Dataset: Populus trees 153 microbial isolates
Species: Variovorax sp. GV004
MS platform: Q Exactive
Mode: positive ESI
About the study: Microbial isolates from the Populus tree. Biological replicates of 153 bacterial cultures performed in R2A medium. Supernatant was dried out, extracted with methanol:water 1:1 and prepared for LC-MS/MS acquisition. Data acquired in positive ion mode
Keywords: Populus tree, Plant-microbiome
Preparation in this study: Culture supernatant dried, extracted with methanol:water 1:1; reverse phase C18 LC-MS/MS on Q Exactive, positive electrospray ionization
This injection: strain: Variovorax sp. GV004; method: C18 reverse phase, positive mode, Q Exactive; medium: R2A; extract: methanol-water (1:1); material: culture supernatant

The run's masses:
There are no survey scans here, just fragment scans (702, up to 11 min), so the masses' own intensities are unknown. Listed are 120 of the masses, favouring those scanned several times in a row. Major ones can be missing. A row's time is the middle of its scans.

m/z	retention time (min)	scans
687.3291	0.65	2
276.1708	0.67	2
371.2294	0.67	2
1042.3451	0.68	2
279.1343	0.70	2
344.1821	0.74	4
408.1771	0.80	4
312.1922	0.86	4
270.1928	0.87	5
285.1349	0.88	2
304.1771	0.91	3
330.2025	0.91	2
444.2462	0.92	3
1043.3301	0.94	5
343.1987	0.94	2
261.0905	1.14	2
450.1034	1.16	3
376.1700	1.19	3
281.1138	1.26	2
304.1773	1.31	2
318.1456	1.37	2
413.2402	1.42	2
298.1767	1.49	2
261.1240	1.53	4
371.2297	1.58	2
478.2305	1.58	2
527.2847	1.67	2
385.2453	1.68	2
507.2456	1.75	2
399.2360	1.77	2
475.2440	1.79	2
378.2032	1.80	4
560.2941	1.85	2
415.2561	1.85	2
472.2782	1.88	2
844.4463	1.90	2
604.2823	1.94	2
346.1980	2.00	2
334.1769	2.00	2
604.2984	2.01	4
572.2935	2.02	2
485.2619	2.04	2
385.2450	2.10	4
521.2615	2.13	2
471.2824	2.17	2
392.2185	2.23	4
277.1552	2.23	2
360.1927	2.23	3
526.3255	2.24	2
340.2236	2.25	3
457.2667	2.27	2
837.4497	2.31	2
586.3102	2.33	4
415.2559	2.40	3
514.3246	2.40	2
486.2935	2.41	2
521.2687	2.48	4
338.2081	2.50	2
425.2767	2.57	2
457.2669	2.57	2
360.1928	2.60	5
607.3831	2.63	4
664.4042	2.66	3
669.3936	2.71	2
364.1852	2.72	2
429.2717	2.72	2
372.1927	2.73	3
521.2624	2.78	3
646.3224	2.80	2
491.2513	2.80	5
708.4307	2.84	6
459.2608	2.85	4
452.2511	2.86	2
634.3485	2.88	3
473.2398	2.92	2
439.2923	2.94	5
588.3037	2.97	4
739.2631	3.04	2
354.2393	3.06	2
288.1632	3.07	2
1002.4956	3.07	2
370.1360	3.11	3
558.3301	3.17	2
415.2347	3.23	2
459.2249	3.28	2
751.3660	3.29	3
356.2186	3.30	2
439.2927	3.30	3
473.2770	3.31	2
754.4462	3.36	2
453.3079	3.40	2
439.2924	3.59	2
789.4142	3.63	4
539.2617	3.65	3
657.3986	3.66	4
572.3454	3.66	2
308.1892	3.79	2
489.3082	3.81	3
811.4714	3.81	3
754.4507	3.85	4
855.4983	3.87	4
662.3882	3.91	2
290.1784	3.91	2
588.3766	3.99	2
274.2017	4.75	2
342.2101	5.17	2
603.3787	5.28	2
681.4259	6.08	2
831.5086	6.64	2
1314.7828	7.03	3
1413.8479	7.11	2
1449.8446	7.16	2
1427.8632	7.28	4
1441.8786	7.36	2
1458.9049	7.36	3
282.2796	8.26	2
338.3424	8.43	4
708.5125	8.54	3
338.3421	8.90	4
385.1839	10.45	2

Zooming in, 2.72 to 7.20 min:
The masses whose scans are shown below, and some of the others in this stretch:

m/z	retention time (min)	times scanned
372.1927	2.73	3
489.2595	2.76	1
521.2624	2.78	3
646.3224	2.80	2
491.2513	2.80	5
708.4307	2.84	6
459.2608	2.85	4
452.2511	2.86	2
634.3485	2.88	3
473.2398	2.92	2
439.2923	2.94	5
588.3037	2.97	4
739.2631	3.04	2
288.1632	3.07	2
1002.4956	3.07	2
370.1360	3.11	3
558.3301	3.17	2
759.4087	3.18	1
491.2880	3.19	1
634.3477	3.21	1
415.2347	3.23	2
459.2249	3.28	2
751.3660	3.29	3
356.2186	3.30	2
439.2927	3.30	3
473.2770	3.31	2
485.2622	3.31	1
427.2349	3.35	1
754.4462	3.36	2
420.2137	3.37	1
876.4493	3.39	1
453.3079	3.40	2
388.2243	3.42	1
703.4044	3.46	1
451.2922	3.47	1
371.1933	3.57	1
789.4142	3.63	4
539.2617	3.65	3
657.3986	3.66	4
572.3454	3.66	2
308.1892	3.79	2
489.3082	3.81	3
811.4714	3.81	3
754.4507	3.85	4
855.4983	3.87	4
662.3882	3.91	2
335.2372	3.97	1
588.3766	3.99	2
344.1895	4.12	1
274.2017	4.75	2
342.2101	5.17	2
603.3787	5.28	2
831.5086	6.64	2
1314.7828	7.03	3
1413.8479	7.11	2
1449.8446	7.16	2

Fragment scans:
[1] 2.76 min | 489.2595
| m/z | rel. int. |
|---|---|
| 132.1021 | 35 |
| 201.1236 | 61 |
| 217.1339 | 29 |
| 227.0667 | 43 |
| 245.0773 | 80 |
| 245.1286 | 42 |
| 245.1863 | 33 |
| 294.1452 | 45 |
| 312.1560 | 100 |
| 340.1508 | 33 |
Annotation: Tentative formulas, best first: C26H37N2O7+, score 0.60. Under C26H37N2O7+: fragments: 245.1863 C12H25N2O3+, 245.1286 C14H17N2O2+, 245.0773 C9H13N2O6+, 227.0667 C9H11N2O5+, 217.1339 C13H17N2O+, 201.1236 C9H17N2O3+, 132.1021 C6H14NO2+.

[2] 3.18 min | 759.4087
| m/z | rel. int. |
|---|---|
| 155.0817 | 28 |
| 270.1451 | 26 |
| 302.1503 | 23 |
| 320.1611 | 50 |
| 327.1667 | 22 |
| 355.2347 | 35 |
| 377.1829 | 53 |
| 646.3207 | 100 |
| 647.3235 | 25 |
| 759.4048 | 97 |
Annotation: By mass alone: 155.0817 C7H11N2O2+.

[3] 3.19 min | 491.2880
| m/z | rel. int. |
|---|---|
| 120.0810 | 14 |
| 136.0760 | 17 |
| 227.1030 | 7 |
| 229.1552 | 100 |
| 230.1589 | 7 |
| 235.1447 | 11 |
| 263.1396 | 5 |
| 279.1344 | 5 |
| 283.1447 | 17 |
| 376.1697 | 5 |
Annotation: Best ion formula, uncertain: C25H39N4O6+. A better scan would help confirm this. (p = 0.68).
Peaks: 283.1447 = C17H19N2O2+ | 279.1344 = C14H19N2O4+ | 263.1396 = C14H19N2O3+ | 235.1447 = C13H19N2O2+ | 229.1552 = C11H21N2O3+ | 227.1030 = C10H15N2O4+ | 136.0760 = C8H10NO+ | 120.0810 = C8H10N+

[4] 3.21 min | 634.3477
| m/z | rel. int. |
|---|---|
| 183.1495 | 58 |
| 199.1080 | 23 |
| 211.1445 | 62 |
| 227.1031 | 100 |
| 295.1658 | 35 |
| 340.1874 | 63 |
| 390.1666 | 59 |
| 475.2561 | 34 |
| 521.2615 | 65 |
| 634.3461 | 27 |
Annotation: [M+H]+ of C31H47N5O9; a weak lead is CCC(C)C(NC(=O)C(Cc1ccc(O)cc1)NC(=O)C(CC(C)C)NC(=O)C1CCCN1C(=O)C(N)CCC(=O)O)C(=O)O or something close to it. (p = 0.51). Class: Polypeptides.
Peaks: 634.3461 = precursor | 521.2615 = C25H37N4O8+ | 475.2561 = C24H35N4O6+ | 390.1666 = C19H24N3O6+ | 340.1874 = C16H26N3O5+ | 295.1658 = C15H23N2O4+ | 227.1031 = C10H15N2O4+ | 211.1445 = C11H19N2O2+ | 199.1080 = C9H15N2O3+ | 183.1495 = C10H19N2O+

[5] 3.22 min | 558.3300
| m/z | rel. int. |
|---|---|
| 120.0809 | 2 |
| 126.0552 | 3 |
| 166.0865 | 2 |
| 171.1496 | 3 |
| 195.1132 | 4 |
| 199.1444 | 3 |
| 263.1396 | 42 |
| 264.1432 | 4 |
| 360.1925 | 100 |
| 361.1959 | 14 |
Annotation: [M+H]+ of C29H43N5O6; probably CC(C)C(N)C(=O)NC(C(=O)N1CCCC1C(=O)N1CCCC1C(=O)NC(Cc1ccccc1)C(=O)O)C(C)C or a near isomer. (p = 0.78). Class: Polypeptides.
Peaks: 360.1925 = C19H26N3O4+ | 263.1396 = C14H19N2O3+ | 195.1132 = C10H15N2O2+

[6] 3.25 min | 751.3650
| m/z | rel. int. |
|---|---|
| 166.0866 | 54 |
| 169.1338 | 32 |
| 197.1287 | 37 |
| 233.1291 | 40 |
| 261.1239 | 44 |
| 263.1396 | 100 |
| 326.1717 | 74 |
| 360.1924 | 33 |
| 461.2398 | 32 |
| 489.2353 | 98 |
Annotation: [M+H]+ of C38H50N6O10; probably CC(C)C(NC(=O)C1CCCN1C(=O)C(N)Cc1ccc(O)cc1)C(=O)NC(CCC(=O)O)C(=O)N1CCCC1C(=O)NC(Cc1ccccc1)C(=O)O or a near isomer. (p = 0.72). Class: Carboxylic acids and derivatives. A better scan would help confirm this.
Peaks: 489.2353 = C24H33N4O7+ | 360.1924 = C19H26N3O4+ | 326.1717 = C15H24N3O5+ | 263.1396 = C14H19N2O3+ | 261.1239 = C14H17N2O3+ | 233.1291 = C13H17N2O2+ | 197.1287 = C10H17N2O2+ | 169.1338 = C9H17N2O+ | 166.0866 = C9H12NO2+

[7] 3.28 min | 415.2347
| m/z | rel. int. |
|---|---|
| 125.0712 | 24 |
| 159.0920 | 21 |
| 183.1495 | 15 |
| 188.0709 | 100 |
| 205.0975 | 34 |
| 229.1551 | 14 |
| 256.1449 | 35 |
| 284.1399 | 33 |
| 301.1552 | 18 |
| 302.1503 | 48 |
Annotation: [M+H]+ of C22H30N4O4; a weak lead is CCC(C)C(NC(=O)C(Cc1c[nH]c2ccccc12)NC(=O)C1CCCN1)C(=O)O or something close to it. (p = 0.51). Class: Carboxylic acids and derivatives.
Peaks: 302.1503 = C16H20N3O3+ | 301.1552 = C17H21N2O3+ | 284.1399 = C16H18N3O2+ | 256.1449 = C15H18N3O+ | 229.1551 = C11H21N2O3+ | 205.0975 = C11H13N2O2+ | 188.0709 = C11H10NO2+ | 183.1495 = C10H19N2O+ | 159.0920 = C10H11N2+ | 125.0712 = C6H9N2O+

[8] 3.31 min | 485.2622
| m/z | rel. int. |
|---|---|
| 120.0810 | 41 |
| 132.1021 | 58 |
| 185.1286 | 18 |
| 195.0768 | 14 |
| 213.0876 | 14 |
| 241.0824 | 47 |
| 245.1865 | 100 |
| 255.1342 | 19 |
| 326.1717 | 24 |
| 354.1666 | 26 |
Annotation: Best ion formula, uncertain: C22H37N4O8+. A better scan would help confirm this. (p = 0.69).
Peaks: 354.1666 = C16H24N3O6+ | 326.1717 = C15H24N3O5+ | 255.1342 = C12H19N2O4+ | 245.1865 = C12H25N2O3+ | 241.0824 = C10H13N2O5+ | 213.0876 = C9H13N2O4+ | 195.0768 = C9H11N2O3+ | 185.1286 = C9H17N2O2+ | 132.1021 = C6H14NO2+ | 120.0810 = C8H10N+

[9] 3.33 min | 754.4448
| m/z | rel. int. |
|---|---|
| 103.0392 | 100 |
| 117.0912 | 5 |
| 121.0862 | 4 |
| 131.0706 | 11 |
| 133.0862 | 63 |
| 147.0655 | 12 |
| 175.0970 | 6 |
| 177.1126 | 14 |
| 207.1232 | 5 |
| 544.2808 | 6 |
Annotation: Ion C32H68NO18+, likely [M+NH4]+ of C32H64O18; structure open. (p = 0.87).
Peaks: 207.1232 = C9H19O5+ | 177.1126 = C8H17O4+ | 175.0970 = C8H15O4+ | 147.0655 = C6H11O4+ | 133.0862 = C6H13O3+ | 131.0706 = C6H11O3+ | 121.0862 = C5H13O3+ | 117.0912 = C6H13O2+ | 103.0392 = C4H7O3+

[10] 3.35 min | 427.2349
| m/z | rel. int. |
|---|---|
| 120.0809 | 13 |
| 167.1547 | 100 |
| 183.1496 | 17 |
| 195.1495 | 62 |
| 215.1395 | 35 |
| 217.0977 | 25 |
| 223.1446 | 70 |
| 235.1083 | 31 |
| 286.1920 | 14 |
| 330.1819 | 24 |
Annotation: Best ion formula, uncertain: C23H31N4O4+. (p = 0.65).
Peaks: 330.1819 = C18H24N3O3+ loss of C5H7NO | 286.1920 = C17H24N3O+ | 235.1083 = C12H15N2O3+ | 223.1446 = C12H19N2O2+ | 217.0977 = C12H13N2O2+ | 215.1395 = C10H19N2O3+ | 195.1495 = C11H19N2O+ | 183.1496 = C10H19N2O+ | 167.1547 = C10H19N2+ | 120.0809 = C8H10N+

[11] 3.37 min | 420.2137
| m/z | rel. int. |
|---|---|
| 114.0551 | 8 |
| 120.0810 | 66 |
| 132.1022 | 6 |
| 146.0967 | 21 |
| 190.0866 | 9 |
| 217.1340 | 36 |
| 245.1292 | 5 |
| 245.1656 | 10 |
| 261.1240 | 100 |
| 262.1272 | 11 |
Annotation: Ion C21H30N3O6+, likely [M+H]+ of C21H29N3O6; structure open. (p = 0.89).
Peaks: 261.1240 = C14H17N2O3+ | 245.1656 = C15H21N2O+ | 245.1292 = C14H17N2O2+ | 217.1340 = C13H17N2O+ | 190.0866 = C11H12NO2+ | 146.0967 = C10H12N+ | 132.1022 = C6H14NO2+ | 120.0810 = C8H10N+ | 114.0551 = C5H8NO2+

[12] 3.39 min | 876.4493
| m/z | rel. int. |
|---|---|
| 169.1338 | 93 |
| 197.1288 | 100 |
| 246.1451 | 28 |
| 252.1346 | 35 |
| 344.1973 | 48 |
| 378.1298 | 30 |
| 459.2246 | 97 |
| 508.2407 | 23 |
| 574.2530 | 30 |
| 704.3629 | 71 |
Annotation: By mass alone: 169.1338 C9H17N2O+.

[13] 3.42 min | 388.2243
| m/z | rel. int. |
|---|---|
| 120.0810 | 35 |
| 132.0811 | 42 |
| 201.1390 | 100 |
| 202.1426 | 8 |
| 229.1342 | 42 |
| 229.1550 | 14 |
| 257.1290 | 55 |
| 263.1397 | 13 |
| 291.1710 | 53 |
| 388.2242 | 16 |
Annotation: Ion C21H30N3O4+, likely [M+H]+ of C21H29N3O4; structure open. (p = 0.86). Class: Carboxylic acids and derivatives.
Peaks: 388.2242 = precursor | 291.1710 = C16H23N2O3+ loss of C5H7NO | 263.1397 = C14H19N2O3+ | 257.1290 = C15H17N2O2+ | 229.1550 = C11H21N2O3+ | 229.1342 = C14H17N2O+ | 201.1390 = C13H17N2+ | 132.0811 = C9H10N+ | 120.0810 = C8H10N+

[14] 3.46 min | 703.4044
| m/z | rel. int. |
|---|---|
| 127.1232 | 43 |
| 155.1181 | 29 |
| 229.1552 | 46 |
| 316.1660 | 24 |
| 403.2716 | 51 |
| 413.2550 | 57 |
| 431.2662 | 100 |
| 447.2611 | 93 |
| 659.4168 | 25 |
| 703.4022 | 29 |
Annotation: Losses from the precursor: CO2 to 659.4168. By mass alone: 155.1181 C8H15N2O+, 127.1232 C7H15N2+.

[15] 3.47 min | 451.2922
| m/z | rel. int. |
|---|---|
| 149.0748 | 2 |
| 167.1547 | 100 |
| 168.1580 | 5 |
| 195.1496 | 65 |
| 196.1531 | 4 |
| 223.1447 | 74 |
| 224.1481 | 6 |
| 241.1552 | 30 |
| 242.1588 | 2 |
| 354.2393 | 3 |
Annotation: Best ion formula, uncertain: C23H39N4O5+. (p = 0.51).
Peaks: 241.1552 = C12H21N2O3+ | 223.1447 = C12H19N2O2+ | 195.1496 = C11H19N2O+ | 167.1547 = C10H19N2+

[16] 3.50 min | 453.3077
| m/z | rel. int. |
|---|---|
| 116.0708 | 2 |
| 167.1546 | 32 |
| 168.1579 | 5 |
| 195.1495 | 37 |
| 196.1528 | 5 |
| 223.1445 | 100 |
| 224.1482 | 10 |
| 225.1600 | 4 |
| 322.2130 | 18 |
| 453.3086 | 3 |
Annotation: Ion C23H41N4O5+, likely [M+H]+ of C23H40N4O5; structure open. (p = 0.71).
Peaks: 453.3086 = precursor | 322.2130 = C17H28N3O3+ | 225.1600 = C12H21N2O2+ | 223.1445 = C12H19N2O2+ | 195.1495 = C11H19N2O+ | 167.1546 = C10H19N2+

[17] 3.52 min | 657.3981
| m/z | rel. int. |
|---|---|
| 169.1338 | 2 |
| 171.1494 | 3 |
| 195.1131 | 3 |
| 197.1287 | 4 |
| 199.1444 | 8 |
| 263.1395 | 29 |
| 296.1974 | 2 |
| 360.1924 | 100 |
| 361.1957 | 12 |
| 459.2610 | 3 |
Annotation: [M+H]+ of C34H52N6O7; probably CC(C)C(N)C(=O)NC(C(=O)NC(C(=O)N1CCCC1C(=O)N1CCCC1C(=O)NC(Cc1ccccc1)C(=O)O)C(C)C)C(C)C or a near isomer. (p = 0.72). Class: Polypeptides.
Peaks: 360.1924 = C19H26N3O4+ | 263.1395 = C14H19N2O3+ | 199.1444 = C10H19N2O2+ | 197.1287 = C10H17N2O2+

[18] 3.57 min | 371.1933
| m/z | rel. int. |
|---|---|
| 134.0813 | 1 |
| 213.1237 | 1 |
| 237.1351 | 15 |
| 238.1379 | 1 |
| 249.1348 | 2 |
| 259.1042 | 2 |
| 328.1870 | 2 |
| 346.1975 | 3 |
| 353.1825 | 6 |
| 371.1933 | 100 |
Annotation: Ion C16H27N4O6+, likely [M+H]+ of C16H26N4O6; structure open. (p = 0.81).
Peaks: 371.1933 = precursor | 353.1825 = C16H25N4O5+ loss of H2O | 328.1870 = C15H26N3O5+ loss of HNCO | 259.1042 = C9H15N4O5+ | 249.1348 = C12H17N4O2+ | 237.1351 = C11H17N4O2+ | 213.1237 = C10H17N2O3+ | 134.0813 = C5H12NO3+

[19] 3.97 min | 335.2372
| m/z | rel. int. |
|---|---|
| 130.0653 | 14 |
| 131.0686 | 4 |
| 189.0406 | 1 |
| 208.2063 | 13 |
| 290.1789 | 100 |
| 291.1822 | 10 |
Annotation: Losses from the precursor: C2H7N to 290.1789. By mass alone: 130.0653 C9H8N+.

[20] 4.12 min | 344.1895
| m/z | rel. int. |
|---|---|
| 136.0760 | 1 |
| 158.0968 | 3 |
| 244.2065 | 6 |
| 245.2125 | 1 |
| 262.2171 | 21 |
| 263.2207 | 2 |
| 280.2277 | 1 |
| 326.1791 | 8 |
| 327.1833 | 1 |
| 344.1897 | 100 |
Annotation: Losses from the precursor: H2O to 326.1791. Tentative formulas, best first: C17H30NO4S+, score 0.89. Top candidate: [M+H]+ of C17H29NO4S. Under C17H30NO4S+: assigned product ions: 326.1791 C17H28NO3S+, 280.2277 C17H30NO2+, 262.2171 C17H28NO+, 244.2065 C17H26N+, 158.0968 C11H12N+, 136.0760 C8H10NO+.

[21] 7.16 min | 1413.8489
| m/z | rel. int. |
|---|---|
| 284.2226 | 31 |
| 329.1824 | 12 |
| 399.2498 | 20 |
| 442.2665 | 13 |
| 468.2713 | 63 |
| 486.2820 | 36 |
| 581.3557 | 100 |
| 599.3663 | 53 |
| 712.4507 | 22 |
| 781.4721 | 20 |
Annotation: Best ion formula, uncertain: C66H117N12O21+. Another ion of the same compound would help confirm this. Much of the strong signal is not assigned to this ion.

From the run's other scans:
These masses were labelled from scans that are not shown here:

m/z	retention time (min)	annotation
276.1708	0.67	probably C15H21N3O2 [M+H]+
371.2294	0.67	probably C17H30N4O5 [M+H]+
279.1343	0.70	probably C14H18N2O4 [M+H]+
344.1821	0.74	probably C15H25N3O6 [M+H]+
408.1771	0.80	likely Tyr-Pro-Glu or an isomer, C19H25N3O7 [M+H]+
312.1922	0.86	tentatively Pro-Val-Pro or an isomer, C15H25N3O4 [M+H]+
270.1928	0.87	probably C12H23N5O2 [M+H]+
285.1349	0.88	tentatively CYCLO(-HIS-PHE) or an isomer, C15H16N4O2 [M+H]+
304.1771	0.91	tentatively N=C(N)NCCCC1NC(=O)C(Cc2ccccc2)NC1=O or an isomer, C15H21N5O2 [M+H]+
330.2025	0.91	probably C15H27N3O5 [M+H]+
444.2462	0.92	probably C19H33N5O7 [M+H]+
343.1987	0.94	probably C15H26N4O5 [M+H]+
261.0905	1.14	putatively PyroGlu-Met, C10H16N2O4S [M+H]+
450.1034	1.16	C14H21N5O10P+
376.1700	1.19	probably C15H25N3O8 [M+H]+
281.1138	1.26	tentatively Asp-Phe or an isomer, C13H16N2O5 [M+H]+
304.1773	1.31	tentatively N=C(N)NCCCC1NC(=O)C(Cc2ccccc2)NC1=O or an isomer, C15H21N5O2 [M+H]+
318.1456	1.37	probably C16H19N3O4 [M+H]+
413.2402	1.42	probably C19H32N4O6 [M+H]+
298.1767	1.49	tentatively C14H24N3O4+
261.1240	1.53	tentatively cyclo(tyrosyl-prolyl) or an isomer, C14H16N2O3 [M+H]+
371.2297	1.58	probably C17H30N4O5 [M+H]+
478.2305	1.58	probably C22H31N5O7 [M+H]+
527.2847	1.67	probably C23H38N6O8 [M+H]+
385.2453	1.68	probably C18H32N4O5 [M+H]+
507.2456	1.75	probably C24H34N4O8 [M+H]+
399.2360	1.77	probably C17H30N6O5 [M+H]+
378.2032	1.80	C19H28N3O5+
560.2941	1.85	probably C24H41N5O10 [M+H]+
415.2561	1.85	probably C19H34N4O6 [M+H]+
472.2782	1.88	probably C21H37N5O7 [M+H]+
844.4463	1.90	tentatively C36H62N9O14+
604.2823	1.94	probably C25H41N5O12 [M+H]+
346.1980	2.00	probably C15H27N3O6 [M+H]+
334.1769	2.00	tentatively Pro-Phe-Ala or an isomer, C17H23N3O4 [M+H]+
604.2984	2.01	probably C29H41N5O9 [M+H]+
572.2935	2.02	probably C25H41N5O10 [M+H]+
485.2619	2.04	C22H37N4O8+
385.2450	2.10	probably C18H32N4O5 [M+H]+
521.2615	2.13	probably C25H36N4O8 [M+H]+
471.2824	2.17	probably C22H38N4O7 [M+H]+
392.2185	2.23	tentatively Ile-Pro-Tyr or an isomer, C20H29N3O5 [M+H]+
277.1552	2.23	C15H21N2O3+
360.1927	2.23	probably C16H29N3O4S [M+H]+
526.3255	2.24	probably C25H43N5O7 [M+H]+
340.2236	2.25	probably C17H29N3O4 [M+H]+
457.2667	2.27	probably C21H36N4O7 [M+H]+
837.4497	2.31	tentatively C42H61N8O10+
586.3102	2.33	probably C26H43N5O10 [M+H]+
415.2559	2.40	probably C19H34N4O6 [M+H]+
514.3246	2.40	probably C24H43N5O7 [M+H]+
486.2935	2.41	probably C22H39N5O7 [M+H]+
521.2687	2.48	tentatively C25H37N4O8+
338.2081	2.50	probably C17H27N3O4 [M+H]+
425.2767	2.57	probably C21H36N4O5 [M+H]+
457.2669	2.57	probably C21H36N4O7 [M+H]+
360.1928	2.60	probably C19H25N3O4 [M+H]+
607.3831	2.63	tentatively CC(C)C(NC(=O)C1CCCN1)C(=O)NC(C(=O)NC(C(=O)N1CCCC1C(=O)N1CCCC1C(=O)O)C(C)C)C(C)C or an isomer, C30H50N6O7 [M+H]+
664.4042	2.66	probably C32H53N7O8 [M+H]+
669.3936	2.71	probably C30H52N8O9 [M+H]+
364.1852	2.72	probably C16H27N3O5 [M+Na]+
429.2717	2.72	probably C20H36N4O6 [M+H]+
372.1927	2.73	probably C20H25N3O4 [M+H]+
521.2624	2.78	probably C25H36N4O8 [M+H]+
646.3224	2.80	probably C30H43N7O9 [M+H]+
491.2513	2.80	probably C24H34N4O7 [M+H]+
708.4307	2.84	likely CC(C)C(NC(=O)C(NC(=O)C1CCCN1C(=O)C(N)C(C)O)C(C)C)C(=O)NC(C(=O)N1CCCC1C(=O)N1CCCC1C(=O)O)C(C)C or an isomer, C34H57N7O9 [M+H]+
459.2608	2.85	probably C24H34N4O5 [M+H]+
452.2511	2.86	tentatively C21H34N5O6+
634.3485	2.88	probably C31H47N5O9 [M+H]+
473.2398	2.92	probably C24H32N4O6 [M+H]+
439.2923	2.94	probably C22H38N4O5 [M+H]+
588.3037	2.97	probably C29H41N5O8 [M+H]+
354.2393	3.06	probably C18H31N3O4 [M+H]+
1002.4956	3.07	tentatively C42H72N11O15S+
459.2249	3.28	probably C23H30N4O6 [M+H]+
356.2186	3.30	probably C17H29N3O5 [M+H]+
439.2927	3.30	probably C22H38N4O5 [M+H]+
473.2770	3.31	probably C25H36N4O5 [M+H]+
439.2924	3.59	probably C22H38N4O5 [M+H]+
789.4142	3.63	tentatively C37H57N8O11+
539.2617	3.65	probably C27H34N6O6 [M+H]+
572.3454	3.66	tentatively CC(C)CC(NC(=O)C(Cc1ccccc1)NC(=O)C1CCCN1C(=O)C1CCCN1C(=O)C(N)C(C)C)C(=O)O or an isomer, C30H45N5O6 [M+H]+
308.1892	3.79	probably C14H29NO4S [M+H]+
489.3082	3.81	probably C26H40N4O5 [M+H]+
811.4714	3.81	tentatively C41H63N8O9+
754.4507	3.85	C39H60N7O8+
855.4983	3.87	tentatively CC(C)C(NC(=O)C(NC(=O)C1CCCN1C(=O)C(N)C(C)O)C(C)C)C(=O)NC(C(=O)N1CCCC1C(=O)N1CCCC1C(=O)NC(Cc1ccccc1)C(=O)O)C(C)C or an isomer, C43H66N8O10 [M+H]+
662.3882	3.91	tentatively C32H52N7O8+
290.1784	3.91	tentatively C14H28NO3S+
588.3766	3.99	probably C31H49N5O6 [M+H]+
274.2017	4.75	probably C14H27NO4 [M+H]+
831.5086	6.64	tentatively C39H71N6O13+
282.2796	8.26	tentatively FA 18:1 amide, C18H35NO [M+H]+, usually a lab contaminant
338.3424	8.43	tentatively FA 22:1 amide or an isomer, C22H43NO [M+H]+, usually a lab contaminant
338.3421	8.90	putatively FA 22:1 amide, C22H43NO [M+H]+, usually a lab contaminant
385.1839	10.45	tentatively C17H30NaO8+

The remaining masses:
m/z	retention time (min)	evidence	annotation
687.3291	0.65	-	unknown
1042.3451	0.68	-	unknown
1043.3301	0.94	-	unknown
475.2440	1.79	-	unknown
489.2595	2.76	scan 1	unknown
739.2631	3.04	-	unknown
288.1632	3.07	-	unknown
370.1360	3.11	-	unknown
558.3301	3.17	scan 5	likely CC(C)C(N)C(=O)NC(C(=O)N1CCCC1C(=O)N1CCCC1C(=O)NC(Cc1ccccc1)C(=O)O)C(C)C or an isomer, C29H43N5O6 [M+H]+
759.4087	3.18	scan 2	unknown
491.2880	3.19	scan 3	tentatively C25H39N4O6+
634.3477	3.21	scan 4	tentatively CCC(C)C(NC(=O)C(Cc1ccc(O)cc1)NC(=O)C(CC(C)C)NC(=O)C1CCCN1C(=O)C(N)CCC(=O)O)C(=O)O or an isomer, C31H47N5O9 [M+H]+
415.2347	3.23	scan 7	tentatively CCC(C)C(NC(=O)C(Cc1c[nH]c2ccccc12)NC(=O)C1CCCN1)C(=O)O or an isomer, C22H30N4O4 [M+H]+
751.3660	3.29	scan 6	likely CC(C)C(NC(=O)C1CCCN1C(=O)C(N)Cc1ccc(O)cc1)C(=O)NC(CCC(=O)O)C(=O)N1CCCC1C(=O)NC(Cc1ccccc1)C(=O)O or an isomer, C38H50N6O10 [M+H]+
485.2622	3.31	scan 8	tentatively C22H37N4O8+
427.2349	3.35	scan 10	tentatively C23H31N4O4+
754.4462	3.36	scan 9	probably C32H64O18 [M+NH4]+
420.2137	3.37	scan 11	probably C21H29N3O6 [M+H]+
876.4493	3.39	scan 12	unknown
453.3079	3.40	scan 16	probably C23H40N4O5 [M+H]+
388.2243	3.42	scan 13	probably C21H29N3O4 [M+H]+
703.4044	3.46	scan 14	unknown
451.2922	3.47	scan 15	tentatively C23H39N4O5+
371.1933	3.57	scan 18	probably C16H26N4O6 [M+H]+
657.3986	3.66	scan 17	likely CC(C)C(N)C(=O)NC(C(=O)NC(C(=O)N1CCCC1C(=O)N1CCCC1C(=O)NC(Cc1ccccc1)C(=O)O)C(C)C)C(C)C or an isomer, C34H52N6O7 [M+H]+
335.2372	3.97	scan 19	unknown
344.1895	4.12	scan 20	unknown
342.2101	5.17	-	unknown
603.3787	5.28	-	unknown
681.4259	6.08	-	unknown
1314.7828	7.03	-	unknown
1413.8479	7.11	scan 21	tentatively C66H117N12O21+ (the spectrum may be mixed)
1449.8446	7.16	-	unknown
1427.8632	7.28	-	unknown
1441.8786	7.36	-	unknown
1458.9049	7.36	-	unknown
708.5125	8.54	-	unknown